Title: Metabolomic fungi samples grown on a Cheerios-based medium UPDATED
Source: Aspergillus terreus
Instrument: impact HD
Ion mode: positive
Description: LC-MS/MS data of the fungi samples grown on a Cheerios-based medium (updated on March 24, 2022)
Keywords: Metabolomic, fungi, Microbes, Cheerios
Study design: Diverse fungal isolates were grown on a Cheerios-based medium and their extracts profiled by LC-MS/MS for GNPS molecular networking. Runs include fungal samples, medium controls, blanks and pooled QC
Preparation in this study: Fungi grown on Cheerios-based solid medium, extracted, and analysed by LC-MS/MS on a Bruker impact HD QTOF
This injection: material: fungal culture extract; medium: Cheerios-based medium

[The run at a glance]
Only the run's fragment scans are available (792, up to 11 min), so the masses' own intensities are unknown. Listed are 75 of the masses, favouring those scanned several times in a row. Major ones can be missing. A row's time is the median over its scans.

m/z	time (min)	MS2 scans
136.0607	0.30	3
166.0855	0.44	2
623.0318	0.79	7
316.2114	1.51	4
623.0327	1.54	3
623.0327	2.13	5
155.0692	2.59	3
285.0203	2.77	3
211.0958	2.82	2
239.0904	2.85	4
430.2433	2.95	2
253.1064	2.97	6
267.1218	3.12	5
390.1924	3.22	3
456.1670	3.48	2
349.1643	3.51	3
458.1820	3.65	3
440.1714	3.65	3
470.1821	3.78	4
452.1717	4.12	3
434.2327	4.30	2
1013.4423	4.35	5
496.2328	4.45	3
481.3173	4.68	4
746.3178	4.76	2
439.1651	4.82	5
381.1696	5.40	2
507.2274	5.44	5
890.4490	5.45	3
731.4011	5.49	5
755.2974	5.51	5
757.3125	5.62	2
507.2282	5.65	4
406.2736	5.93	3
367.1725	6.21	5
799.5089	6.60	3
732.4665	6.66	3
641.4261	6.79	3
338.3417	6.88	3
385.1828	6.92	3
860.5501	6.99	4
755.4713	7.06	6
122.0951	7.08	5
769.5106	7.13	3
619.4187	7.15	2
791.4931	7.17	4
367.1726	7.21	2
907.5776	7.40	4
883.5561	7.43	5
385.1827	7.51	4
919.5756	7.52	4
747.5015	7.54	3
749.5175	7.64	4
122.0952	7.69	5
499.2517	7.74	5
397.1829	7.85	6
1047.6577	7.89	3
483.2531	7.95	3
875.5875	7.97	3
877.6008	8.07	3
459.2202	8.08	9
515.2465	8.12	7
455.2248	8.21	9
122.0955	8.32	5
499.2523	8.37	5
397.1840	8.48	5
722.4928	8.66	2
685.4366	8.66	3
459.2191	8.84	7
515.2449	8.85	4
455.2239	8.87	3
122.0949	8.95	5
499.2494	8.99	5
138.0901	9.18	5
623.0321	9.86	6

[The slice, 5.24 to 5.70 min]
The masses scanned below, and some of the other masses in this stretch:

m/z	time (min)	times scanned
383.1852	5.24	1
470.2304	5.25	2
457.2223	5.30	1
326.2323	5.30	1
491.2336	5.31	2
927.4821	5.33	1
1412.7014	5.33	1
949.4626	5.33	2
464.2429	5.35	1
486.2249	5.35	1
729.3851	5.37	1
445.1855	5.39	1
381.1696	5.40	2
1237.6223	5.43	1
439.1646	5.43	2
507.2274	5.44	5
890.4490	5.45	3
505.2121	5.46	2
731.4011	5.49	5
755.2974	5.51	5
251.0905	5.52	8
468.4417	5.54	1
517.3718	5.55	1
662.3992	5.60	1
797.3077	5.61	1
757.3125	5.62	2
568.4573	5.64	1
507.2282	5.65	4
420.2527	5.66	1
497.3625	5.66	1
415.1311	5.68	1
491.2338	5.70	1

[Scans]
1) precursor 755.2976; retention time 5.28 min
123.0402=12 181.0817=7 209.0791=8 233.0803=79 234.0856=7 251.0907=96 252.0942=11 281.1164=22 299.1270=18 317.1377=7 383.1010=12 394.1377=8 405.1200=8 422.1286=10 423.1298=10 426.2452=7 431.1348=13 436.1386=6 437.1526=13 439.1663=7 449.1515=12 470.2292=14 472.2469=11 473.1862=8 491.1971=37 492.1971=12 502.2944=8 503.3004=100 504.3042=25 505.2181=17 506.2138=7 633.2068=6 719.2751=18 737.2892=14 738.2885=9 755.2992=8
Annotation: Losses from the precursor: H2O to 737.2892, 2 H2O to 719.2751. Formula candidates: C33H47N4O16+, score 0.17. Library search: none.

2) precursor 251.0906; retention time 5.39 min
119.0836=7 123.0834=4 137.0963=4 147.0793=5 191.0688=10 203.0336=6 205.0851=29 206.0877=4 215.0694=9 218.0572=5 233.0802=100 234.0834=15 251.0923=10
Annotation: The ion is C13H15O5+. Likely class: Benzopyrans.
Peak formulas, by exact mass:
  137.0963 C9H13O+ (C4H2O4 lost)
  147.0793 C10H11O+ (C3H4O4 lost)
  191.0688 C11H11O3+ (C2H4O2 lost)
  203.0336 C11H7O4+
  205.0851 C12H13O3+ (CH2O2 lost)
  215.0694 C13H11O3+ (2 H2O lost)
  233.0802 C13H13O4+ (H2O lost)
  251.0923 C13H15O5+ precursor

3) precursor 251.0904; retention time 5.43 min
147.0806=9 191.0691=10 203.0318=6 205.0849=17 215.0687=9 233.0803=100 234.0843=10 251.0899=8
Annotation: The ion is C13H15O5+. Likely class: Benzopyrans.
Peak formulas, by exact mass:
  147.0806 C10H11O+ (C3H4O4 lost)
  191.0691 C11H11O3+ (C2H4O2 lost)
  203.0318 C11H7O4+
  205.0849 C12H13O3+ (CH2O2 lost)
  215.0687 C13H11O3+ (2 H2O lost)
  233.0803 C13H13O4+ (H2O lost)
  251.0899 C13H15O5+ precursor

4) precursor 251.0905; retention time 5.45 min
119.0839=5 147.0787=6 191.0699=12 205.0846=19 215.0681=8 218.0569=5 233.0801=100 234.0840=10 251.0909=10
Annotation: The ion is C13H15O5+. Likely class: Benzopyrans.
Peak formulas, by exact mass:
  119.0839 C9H11+ (C4H4O5 lost)
  147.0787 C10H11O+ (C3H4O4 lost)
  191.0699 C11H11O3+ (C2H4O2 lost)
  205.0846 C12H13O3+ (CH2O2 lost)
  215.0681 C13H11O3+ (2 H2O lost)
  233.0801 C13H13O4+ (H2O lost)
  251.0909 C13H15O5+ precursor

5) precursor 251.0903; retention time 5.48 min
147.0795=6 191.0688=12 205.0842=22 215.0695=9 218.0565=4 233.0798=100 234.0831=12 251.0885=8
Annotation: The ion is C13H15O5+. Likely class: Benzopyrans.
Peak formulas, by exact mass:
  147.0795 C10H11O+ (C3H4O4 lost)
  191.0688 C11H11O3+ (C2H4O2 lost)
  205.0842 C12H13O3+ (CH2O2 lost)
  215.0695 C13H11O3+ (2 H2O lost)
  233.0798 C13H13O4+ (H2O lost)
  251.0885 C13H15O5+ precursor

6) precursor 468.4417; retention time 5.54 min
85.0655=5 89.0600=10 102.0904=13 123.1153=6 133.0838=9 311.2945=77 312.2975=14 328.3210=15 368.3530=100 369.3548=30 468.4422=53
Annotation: [M+H]+ of C29H57NO3; a weak lead is CCCCCCCCCCCCCCCCCC(=O)OCCN1C(C)(C)CC(O)CC1(C)C or something close to it. Likely class: Fatty Acyls.
Peak formulas, by exact mass:
  85.0655 C5H9O+
  102.0904 C5H12NO+
  123.1153 C9H15+
  311.2945 C20H39O2+ (C9H19NO lost)
  328.3210 C20H42NO2+ (C9H16O lost)
  368.3530 C23H46NO2+ (C6H12O lost)
  468.4422 C29H58NO3+ precursor

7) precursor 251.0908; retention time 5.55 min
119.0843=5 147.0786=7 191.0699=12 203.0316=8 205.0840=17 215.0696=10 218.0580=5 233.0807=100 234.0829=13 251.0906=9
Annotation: The ion is C13H15O5+. Likely class: Benzopyrans.
Peak formulas, by exact mass:
  119.0843 C9H11+ (C4H4O5 lost)
  147.0786 C10H11O+ (C3H4O4 lost)
  191.0699 C11H11O3+ (C2H4O2 lost)
  203.0316 C11H7O4+
  205.0840 C12H13O3+ (CH2O2 lost)
  215.0696 C13H11O3+ (2 H2O lost)
  233.0807 C13H13O4+ (H2O lost)
  251.0906 C13H15O5+ precursor

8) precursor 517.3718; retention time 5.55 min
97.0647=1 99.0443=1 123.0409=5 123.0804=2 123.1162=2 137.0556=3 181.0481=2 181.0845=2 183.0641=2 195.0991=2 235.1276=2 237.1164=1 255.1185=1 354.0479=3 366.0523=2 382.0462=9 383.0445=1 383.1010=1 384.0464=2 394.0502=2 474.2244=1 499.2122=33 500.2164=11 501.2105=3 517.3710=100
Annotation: Ion formula probably C26H54NaO8+. Another ion of the same compound would help confirm this.

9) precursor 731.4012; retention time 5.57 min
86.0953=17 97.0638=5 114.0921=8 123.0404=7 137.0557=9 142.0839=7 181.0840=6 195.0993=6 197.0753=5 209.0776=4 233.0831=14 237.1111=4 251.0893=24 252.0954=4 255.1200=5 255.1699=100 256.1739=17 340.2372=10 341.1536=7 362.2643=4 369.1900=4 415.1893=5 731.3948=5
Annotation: By mass alone: 114.0921 C6H12NO+, 86.0953 C5H12N+. No confident formula. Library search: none.

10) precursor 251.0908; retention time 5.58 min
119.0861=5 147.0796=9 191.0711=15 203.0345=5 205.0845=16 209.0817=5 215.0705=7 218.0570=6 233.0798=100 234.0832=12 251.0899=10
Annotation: The ion is C13H15O5+. Likely class: Benzopyrans.
Peak formulas, by exact mass:
  119.0861 C9H11+ (C4H4O5 lost)
  147.0796 C10H11O+ (C3H4O4 lost)
  203.0345 C11H7O4+
  205.0845 C12H13O3+ (CH2O2 lost)
  215.0705 C13H11O3+ (2 H2O lost)
  233.0798 C13H13O4+ (H2O lost)
  251.0899 C13H15O5+ precursor

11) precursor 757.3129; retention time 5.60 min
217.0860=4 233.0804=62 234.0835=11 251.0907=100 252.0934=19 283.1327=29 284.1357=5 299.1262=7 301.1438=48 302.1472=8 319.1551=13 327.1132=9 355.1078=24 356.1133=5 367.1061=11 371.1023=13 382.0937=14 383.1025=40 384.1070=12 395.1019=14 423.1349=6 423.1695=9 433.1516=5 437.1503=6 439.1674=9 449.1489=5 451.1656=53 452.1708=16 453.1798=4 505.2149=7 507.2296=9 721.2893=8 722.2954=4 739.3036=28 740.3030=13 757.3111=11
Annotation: Losses from the precursor: H2O to 739.3036. Formula candidates: C39H47F2N2O11+, score 0.80; C48H46NaO7+, score 0.13. If right, neutral C39H46F2N2O11, [M+H]+. Assuming C39H47F2N2O11+: assigned product ions: 739.3036 C39H45F2N2O10+, 721.2893 C39H43F2N2O9+. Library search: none.

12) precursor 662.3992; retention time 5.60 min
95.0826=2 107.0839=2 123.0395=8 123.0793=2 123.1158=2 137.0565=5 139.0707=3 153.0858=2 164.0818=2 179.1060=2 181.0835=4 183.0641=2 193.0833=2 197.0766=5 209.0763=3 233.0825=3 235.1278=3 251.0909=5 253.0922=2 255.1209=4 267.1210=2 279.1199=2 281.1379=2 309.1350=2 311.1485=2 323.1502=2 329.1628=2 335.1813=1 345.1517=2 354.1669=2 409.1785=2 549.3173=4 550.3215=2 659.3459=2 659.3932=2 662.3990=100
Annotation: [M+Na]+ of C33H57N3O9; best candidate, uncertain: Enniatin B, CC(C)C1OC(=O)C(C(C)C)N(C)C(=O)C(C(C)C)OC(=O)C(C(C)C)N(C)C(=O)C(C(C)C)OC(=O)C(C(C)C)N(C)C1=O. Likely class: Peptidomimetics. Another ion of the same compound would help confirm this.
Peak formulas, by exact mass:
  123.0395 C2H7N2O4+
  123.0793 C8H11O+
  123.1158 C9H15+
  137.0565 C6H10NaO2+
  139.0707 C3H11N2O4+
  153.0858 C4H13N2O4+
  164.0818 C8H10N3O+
  179.1060 C11H15O2+
  181.0835 C8H14NaO3+
  183.0641 C9H11O4+
  193.0833 C9H14NaO3+
  233.0825 C16H11NO+•
  251.0909 C13H15O5+
  281.1379 C15H21O5+
  409.1785 C19H30NaO8+
  662.3990 C33H57N3NaO9+ precursor

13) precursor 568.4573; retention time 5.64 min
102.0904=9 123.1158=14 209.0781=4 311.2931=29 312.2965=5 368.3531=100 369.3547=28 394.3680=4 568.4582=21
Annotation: C33H62NO6+; most likely C33H61NO6 as [M+H]+. No structure assigned.
Ranked candidates for C33H61NO6 [M+H]+:
  CCCCCCCCCCCCCCCCCC(=O)OCCN1C(C)(C)CC(OC(=O)CCC(=O)O)CC1(C)C (in silico), p=0.21
  something else, p=0.79
Peak formulas, by exact mass:
  102.0904 C5H12NO+
  123.1158 C9H15+
  311.2931 C20H39O2+
  368.3531 C23H46NO2+
  394.3680 C25H48NO2+ (C8H14O4 lost)
  568.4582 C33H62NO6+ precursor

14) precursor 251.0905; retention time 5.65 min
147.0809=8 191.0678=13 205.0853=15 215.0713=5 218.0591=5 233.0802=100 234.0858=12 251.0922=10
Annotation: The ion is C13H15O5+. Likely class: Benzopyrans.
Peak formulas, by exact mass:
  147.0809 C10H11O+ (C3H4O4 lost)
  205.0853 C12H13O3+ (CH2O2 lost)
  233.0802 C13H13O4+ (H2O lost)
  251.0922 C13H15O5+ precursor

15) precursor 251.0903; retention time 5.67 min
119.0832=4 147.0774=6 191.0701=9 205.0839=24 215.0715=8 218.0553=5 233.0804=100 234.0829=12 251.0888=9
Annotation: The ion is C13H15O5+. Likely class: Benzopyrans.
Peak formulas, by exact mass:
  191.0701 C11H11O3+ (C2H4O2 lost)
  205.0839 C12H13O3+ (CH2O2 lost)
  233.0804 C13H13O4+ (H2O lost)
  251.0888 C13H15O5+ precursor

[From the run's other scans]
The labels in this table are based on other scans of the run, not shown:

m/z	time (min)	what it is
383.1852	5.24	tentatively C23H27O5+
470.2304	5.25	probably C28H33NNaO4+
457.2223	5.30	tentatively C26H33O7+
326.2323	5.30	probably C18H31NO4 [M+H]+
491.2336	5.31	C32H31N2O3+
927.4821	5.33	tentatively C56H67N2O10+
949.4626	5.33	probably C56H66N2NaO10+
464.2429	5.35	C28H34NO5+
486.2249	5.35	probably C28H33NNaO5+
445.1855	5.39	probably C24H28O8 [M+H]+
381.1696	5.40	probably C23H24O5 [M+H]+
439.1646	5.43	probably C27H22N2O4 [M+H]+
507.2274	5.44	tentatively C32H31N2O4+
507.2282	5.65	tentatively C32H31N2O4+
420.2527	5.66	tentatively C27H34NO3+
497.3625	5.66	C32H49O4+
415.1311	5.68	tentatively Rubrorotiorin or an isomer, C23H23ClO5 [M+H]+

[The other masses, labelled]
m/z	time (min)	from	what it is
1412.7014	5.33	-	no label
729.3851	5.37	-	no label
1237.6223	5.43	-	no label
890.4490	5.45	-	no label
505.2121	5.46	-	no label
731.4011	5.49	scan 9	no label
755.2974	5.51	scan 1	no label
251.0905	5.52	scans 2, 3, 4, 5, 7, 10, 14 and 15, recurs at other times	C13H15O5+ (perhaps background, or a peak's tail)
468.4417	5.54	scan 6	tentatively CCCCCCCCCCCCCCCCCC(=O)OCCN1C(C)(C)CC(O)CC1(C)C or an isomer, C29H57NO3 [M+H]+, usually a lab contaminant
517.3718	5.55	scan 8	tentatively C26H54NaO8+
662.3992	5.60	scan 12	tentatively Enniatin B, C33H57N3O9 [M+Na]+
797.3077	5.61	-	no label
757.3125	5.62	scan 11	no label
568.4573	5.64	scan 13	probably C33H61NO6 [M+H]+
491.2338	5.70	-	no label